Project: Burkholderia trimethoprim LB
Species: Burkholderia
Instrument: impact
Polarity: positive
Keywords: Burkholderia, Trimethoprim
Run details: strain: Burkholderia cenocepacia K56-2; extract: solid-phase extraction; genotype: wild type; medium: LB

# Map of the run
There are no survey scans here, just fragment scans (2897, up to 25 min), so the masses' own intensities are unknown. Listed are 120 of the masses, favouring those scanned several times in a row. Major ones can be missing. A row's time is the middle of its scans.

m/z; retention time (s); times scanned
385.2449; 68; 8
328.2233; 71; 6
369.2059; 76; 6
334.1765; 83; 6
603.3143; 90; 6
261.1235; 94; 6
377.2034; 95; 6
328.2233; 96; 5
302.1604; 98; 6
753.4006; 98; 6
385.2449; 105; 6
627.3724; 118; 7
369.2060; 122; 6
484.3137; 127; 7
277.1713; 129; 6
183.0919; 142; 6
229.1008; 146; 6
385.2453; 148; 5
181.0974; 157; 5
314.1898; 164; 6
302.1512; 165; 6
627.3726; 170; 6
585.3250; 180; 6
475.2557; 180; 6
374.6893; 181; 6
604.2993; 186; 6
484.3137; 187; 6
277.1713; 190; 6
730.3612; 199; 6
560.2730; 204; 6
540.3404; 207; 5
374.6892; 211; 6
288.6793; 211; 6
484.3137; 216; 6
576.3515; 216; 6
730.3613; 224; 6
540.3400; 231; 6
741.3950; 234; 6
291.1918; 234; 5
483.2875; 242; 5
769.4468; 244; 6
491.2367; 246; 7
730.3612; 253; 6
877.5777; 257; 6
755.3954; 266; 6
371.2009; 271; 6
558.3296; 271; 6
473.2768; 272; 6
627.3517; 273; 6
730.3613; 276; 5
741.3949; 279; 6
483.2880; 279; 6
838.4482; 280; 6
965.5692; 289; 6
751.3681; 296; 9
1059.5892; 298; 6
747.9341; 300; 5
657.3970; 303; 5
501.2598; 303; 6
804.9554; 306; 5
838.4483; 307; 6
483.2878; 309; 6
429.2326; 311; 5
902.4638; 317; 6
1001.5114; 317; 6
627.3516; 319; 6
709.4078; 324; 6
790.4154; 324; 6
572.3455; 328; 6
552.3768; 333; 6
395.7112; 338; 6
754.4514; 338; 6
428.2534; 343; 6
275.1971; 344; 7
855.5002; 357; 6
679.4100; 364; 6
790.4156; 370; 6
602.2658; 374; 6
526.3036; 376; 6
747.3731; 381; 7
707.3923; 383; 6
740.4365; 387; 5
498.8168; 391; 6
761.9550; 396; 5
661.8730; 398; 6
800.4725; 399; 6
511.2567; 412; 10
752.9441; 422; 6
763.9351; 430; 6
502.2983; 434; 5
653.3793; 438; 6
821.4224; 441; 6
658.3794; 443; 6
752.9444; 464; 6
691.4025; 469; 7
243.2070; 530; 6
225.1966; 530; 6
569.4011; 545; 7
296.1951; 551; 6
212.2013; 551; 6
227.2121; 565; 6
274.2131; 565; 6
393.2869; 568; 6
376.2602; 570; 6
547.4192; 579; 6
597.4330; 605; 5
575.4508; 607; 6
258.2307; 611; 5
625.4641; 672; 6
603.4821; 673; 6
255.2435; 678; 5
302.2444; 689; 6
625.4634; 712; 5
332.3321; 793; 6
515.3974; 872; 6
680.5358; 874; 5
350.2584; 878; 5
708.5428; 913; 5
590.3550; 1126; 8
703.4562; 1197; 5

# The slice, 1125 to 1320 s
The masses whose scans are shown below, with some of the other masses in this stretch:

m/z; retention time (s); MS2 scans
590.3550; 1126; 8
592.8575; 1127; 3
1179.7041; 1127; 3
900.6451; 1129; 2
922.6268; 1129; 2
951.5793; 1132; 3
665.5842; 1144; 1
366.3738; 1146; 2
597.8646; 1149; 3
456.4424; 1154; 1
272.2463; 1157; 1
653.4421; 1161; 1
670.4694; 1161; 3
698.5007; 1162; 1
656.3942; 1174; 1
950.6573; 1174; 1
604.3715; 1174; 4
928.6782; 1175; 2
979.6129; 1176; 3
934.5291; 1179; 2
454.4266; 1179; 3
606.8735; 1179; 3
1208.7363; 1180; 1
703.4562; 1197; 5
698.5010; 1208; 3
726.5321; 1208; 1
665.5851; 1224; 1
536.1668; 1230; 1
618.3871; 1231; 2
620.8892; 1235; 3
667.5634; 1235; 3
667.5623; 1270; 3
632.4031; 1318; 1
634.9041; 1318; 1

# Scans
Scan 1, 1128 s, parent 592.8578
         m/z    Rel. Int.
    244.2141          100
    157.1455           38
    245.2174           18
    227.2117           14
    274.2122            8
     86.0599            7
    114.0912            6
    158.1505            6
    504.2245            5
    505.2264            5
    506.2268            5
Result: By mass alone: 114.0912 C6H12NO+, 86.0599 C4H8NO+.

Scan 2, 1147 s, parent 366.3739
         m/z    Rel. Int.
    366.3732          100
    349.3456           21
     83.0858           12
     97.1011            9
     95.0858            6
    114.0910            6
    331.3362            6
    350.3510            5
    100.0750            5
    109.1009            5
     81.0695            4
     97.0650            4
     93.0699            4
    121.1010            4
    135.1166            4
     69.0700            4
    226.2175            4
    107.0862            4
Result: Ion C24H48NO+, likely [M+H]+ of C24H47NO; structure open. Class: Fatty Acyls.
Peak formulas, by exact mass:
- 366.3732 precursor
- 349.3456 C24H45O+
- 331.3362 C24H43+
- 135.1166 C10H15+
- 121.1010 C9H13+
- 114.0910 C6H12NO+
- 109.1009 C8H13+
- 107.0862 C8H11+
- 100.0750 C5H10NO+
- 97.1011 C7H13+
- 97.0650 C6H9O+
- 95.0858 C7H11+
- 93.0699 C7H9+
- 83.0858 C6H11+
- 81.0695 C6H9+
- 69.0700 C5H9+

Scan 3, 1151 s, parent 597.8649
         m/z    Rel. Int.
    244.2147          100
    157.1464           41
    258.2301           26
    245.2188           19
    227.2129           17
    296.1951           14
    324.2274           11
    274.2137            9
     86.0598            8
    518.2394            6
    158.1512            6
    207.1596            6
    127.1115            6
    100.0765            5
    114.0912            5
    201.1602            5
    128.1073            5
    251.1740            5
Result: By mass alone: 127.1115 C8H15O+, 86.0598 C4H8NO+.

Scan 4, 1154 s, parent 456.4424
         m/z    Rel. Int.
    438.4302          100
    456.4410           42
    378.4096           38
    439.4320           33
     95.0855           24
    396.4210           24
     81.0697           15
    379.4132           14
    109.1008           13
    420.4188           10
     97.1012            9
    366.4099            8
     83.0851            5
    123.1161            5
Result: Probably Cer 28:0;O2, C28H57NO3, as [M+H]+.
Peak formulas, by exact mass:
- 456.4410 precursor
- 438.4302 C28H56NO2+
- 420.4188 C28H54NO+
- 378.4096 C26H52N+
- 366.4099 C25H52N+
- 123.1161 C9H15+
- 109.1008 C8H13+
- 97.1012 C7H13+
- 95.0855 C7H11+
- 83.0851 C6H11+
- 81.0697 C6H9+

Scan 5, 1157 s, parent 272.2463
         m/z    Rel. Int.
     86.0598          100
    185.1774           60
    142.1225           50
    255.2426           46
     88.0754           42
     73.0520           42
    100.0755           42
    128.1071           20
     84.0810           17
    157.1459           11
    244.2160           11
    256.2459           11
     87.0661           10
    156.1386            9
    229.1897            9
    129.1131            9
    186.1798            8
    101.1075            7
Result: By mass alone: 101.1075 C5H13N2+.

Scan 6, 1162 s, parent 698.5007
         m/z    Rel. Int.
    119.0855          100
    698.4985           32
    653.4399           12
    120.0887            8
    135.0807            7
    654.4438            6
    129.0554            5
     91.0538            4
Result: Ion formula probably C42H68NO7+. A better scan would help confirm this.
Peak formulas, by exact mass:
- 698.4985 precursor
- 653.4399 C40H61O7+
- 135.0807 C9H11O+
- 129.0554 C6H9O3+
- 119.0855 C9H11+
- 91.0538 C7H7+
Possible structures for C42H64O7 [M+NH4]+ (probability):
- CCCCCCCCCCCCCCCCCC(=O)OCC(O)C1OC(c2ccc(C)c(C)c2)OC2COC(c3ccc(C)c(C)c3)OC21: 0.21
- other: 0.79

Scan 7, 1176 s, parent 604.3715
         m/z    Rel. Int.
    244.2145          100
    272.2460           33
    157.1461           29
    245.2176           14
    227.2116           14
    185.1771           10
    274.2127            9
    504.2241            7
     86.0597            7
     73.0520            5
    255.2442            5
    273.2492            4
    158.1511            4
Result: By mass alone: 86.0597 C4H8NO+.

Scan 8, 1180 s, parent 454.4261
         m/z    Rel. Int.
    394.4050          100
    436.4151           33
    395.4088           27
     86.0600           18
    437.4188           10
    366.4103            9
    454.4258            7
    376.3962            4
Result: Ion C28H56NO3+, likely [M+H]+ of C28H55NO3; structure open.
Peak formulas, by exact mass:
- 454.4258 precursor
- 436.4151 C28H54NO2+
- 394.4050 C26H52NO+
- 366.4103 C25H52N+
- 86.0600 C4H8NO+
Possible structures for C28H55NO3 [M+H]+ (probability):
- CCCCCCCCCCCCCCCCCCCCCCCC(=O)C(CO)NC(C)=O (in silico): 0.12
- other: 0.88

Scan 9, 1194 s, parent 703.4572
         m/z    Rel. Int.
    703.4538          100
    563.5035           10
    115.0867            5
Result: Ion formula probably C42H64NaO7+. Another ion of the same compound would help confirm this.

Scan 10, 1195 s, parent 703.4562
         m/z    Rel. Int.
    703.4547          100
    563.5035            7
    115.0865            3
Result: Ion formula probably C42H64NaO7+. Another ion of the same compound would help confirm this.

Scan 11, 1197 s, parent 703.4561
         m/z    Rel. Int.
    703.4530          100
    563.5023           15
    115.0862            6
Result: Ion formula probably C42H64NaO7+. A better scan would help confirm this.

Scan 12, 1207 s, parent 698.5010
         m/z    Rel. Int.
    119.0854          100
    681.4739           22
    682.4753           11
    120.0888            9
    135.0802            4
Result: Ion C42H68NO7+, likely [M+NH4]+ of C42H64O7; structure open.
Peak formulas, by exact mass:
- 681.4739 C42H65O7+
- 135.0802 C9H11O+
- 119.0854 C9H11+
Possible structures for C42H64O7 [M+NH4]+ (probability):
- CCCCCCCCCCCCCCCCCC(=O)OCC(O)C1OC(c2ccc(C)c(C)c2)OC2COC(c3ccc(C)c(C)c3)OC21: 0.33
- other: 0.67

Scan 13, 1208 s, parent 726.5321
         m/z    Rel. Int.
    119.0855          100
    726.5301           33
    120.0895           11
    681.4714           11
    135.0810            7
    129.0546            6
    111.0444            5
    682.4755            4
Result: Losses from the precursor: C2H7N to 681.4714. By mass alone: 129.0546 C6H9O3+, 119.0855 C9H11+.

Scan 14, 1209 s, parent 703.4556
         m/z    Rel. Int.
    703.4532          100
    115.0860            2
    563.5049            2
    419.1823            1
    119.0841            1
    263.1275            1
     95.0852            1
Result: Ion formula probably C42H64NaO7+. A better scan would help confirm this.

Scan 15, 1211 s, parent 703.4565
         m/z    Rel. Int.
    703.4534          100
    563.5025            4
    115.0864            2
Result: Ion formula probably C42H64NaO7+. A better scan would help confirm this.

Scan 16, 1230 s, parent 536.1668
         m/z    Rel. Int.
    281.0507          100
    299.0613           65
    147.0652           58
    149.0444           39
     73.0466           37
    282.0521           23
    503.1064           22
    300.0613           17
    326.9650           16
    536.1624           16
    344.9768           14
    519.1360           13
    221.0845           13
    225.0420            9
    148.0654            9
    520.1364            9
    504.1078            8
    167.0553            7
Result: By mass alone: 149.0444 C5H9O5+, 147.0652 C6H11O4+.

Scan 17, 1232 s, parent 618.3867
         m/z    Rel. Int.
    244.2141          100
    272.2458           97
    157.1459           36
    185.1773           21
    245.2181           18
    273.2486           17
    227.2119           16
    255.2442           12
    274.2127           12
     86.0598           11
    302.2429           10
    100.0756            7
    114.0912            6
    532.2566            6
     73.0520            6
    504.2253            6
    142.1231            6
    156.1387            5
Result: By mass alone: 114.0912 C6H12NO+, 100.0756 C5H10NO+, 86.0598 C4H8NO+.

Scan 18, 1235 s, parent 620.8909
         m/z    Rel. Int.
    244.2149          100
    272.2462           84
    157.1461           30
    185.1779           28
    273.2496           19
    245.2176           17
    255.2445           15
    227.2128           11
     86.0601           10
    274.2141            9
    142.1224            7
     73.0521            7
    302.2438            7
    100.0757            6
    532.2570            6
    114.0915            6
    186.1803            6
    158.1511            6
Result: By mass alone: 142.1224 C8H16NO+, 114.0915 C6H12NO+, 100.0757 C5H10NO+, 86.0601 C4H8NO+.

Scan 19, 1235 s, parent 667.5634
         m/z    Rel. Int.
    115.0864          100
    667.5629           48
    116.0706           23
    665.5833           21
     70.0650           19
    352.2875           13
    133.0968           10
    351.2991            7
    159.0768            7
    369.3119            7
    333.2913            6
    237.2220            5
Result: Ion C39H75N2O6+, likely [M+H]+ of C39H74N2O6; structure open. Class: Carboxylic acids and derivatives.
Peak formulas, by exact mass:
- 667.5629 precursor
- 369.3119 C21H41N2O3+
- 352.2875 C24H36N2+•
- 351.2991 C21H39N2O2+
- 237.2220 C16H29O+
- 159.0768 C6H11N2O3+
- 133.0968 C5H13N2O2+
- 116.0706 C5H10NO2+
- 115.0864 C5H11N2O+
- 70.0650 C4H8N+
Possible structures for C39H74N2O6 [M+H]+ (probability):
- CCCCCCC=CCCCCCCCC(O)CC(=O)OC(CCCCCCCCCCCCC)CC(=O)NC(CCCN)C(=O)O (in silico): 0.11
- other: 0.89

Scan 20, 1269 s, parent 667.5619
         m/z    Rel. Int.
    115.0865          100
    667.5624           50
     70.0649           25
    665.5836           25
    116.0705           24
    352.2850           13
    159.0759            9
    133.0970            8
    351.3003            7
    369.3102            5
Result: Ion C39H75N2O6+, likely [M+H]+ of C39H74N2O6; structure open. Class: Carboxylic acids and derivatives.
Peak formulas, by exact mass:
- 667.5624 precursor
- 369.3102 C21H41N2O3+
- 352.2850 C21H38NO3+
- 351.3003 C21H39N2O2+
- 159.0759 C6H11N2O3+
- 133.0970 C5H13N2O2+
- 116.0705 C5H10NO2+
- 115.0865 C5H11N2O+
- 70.0649 C4H8N+
Possible structures for C39H74N2O6 [M+H]+ (probability):
- CCCCCCC=CCCCCCCCC(O)CC(=O)OC(CCCCCCCCCCCCC)CC(=O)NC(CCCN)C(=O)O (in silico): 0.11
- other: 0.89

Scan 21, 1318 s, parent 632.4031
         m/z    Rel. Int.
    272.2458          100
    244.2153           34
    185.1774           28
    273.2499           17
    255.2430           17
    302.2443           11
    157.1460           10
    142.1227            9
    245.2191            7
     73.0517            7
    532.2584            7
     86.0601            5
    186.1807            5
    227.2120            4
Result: By mass alone: 142.1227 C8H16NO+, 86.0601 C4H8NO+.

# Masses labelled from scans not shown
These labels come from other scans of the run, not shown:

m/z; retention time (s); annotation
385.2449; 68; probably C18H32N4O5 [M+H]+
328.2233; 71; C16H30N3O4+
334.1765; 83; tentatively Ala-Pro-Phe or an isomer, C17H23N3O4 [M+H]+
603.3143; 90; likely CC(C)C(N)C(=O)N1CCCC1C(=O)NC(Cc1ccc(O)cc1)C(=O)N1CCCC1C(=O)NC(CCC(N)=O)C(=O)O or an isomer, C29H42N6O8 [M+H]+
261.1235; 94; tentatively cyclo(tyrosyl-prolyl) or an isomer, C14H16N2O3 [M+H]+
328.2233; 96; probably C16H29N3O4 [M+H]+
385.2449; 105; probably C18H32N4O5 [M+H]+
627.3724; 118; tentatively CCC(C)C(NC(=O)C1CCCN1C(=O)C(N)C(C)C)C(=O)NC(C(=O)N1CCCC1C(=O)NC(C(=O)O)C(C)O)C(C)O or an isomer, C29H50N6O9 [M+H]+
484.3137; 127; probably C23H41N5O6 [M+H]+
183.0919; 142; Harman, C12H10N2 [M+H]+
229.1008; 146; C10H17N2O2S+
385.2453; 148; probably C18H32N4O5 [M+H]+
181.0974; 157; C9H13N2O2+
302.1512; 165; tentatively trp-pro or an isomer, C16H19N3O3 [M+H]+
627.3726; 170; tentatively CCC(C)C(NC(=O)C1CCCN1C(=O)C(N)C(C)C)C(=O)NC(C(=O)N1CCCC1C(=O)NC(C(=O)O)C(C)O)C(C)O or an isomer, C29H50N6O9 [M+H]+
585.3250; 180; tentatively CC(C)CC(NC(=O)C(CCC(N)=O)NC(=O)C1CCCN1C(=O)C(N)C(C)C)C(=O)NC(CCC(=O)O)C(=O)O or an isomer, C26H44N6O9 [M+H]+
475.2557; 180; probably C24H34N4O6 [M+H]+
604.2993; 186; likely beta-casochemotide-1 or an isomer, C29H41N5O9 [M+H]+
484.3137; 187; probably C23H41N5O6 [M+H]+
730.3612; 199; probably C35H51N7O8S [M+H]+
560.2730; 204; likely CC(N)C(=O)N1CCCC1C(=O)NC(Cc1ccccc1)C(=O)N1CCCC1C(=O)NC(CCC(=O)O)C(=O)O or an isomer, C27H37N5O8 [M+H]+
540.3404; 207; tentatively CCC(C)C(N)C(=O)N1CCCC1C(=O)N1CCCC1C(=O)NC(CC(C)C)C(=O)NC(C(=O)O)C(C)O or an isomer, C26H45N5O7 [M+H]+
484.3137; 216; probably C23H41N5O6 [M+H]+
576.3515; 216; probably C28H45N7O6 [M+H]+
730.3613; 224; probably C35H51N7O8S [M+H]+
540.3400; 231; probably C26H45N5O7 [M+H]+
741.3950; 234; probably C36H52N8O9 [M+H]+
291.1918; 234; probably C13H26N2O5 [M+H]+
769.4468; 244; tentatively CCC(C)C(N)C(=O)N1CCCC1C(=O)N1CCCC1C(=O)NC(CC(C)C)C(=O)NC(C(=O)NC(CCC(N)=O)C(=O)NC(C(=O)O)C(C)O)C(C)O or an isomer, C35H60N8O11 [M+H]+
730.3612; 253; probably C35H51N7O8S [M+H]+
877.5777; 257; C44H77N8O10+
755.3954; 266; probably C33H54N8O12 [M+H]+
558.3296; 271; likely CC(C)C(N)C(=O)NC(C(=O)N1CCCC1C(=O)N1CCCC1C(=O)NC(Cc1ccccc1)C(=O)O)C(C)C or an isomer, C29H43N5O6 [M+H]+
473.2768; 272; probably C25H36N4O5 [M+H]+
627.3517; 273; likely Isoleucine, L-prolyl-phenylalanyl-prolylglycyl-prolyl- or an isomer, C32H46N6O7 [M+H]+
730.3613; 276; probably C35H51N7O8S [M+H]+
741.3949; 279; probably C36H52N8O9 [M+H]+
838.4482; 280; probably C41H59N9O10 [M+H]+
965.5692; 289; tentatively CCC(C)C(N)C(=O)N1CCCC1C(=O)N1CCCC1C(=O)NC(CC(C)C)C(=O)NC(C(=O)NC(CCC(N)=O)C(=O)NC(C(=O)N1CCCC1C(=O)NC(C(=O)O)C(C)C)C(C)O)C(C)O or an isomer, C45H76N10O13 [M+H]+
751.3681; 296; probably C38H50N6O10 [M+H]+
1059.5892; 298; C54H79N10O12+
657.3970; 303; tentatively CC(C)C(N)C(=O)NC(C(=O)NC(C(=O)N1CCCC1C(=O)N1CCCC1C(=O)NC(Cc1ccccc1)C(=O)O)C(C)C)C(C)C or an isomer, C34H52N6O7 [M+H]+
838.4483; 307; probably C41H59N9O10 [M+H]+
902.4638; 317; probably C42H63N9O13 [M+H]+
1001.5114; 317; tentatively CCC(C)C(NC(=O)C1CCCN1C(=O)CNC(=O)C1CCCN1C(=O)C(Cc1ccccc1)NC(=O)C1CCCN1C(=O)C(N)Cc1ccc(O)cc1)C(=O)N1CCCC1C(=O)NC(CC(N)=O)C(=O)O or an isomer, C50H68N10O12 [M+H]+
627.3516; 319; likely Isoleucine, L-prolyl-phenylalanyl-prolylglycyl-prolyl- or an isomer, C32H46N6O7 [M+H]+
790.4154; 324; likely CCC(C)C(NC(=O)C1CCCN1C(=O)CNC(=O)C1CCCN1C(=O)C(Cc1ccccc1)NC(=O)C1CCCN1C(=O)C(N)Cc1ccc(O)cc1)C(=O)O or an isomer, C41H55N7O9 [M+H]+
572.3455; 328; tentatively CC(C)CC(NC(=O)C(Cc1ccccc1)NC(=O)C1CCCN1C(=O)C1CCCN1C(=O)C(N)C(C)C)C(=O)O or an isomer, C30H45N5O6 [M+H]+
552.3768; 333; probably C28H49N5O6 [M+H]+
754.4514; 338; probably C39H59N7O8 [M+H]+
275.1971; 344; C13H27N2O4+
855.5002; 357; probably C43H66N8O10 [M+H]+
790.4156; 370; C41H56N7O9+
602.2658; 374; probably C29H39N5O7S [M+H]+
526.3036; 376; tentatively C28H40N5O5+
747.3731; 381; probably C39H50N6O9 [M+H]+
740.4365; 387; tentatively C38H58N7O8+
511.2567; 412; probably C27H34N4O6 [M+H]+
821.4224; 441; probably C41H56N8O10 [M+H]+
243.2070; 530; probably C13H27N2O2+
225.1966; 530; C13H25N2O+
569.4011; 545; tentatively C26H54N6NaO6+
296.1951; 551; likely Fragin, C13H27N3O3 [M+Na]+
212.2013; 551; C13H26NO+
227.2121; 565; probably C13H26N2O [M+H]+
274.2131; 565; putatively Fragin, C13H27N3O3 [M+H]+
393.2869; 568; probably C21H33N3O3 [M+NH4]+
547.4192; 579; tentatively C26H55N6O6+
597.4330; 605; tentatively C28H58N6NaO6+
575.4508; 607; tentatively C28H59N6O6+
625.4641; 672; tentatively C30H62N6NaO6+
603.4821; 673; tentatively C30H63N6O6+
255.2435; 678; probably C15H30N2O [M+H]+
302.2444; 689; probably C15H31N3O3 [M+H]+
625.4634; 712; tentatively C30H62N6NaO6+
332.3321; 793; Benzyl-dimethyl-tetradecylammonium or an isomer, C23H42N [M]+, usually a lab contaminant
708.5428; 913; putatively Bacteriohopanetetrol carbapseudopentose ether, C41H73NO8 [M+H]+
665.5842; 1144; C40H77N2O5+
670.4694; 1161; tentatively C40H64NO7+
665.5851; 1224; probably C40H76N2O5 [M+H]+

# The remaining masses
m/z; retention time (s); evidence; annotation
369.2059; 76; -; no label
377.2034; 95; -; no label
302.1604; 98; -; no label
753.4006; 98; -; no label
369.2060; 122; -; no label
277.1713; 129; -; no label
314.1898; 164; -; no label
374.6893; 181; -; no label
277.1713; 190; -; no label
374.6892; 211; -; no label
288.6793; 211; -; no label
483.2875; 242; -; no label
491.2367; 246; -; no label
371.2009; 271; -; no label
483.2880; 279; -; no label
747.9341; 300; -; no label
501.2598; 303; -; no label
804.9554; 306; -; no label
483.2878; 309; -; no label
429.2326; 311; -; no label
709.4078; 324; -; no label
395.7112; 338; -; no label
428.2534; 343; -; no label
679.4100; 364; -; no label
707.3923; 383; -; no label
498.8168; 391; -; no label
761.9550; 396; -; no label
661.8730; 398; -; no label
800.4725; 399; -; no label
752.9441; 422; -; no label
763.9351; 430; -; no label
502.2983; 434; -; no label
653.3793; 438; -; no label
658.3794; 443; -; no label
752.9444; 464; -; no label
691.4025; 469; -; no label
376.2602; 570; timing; probably [M+H]+ of the molecule that gives 393.2869 (C21H33N3O3)
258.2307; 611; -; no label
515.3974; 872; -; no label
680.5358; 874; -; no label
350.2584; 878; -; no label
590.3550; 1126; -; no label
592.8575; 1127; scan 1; no label
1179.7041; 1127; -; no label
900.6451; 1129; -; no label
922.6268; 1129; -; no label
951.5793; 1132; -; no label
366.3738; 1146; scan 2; probably C24H47NO [M+H]+
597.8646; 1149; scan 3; no label
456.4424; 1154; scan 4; likely Cer 28:0;O2, C28H57NO3 [M+H]+
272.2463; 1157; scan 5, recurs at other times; no label (perhaps background, or a peak's tail)
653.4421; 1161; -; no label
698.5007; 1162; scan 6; tentatively C42H68NO7+
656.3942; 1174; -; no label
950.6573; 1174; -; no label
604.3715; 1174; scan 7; no label
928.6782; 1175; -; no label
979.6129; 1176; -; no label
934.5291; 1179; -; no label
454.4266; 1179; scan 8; probably C28H55NO3 [M+H]+
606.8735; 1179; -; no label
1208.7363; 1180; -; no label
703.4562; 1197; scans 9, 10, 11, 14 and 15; tentatively C42H64NaO7+
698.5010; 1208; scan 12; probably C42H64O7 [M+NH4]+
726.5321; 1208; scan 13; no label
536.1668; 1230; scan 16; no label
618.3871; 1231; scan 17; no label
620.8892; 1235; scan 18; no label
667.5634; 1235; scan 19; probably C39H74N2O6 [M+H]+
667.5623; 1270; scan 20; probably C39H74N2O6 [M+H]+
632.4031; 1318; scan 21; no label
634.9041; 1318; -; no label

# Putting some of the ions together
- At 568 s, 2 masses probably come from one molecule, C21H33N3O3: 393.2869 [M+NH4]+ and 376.2602 [M+H]+.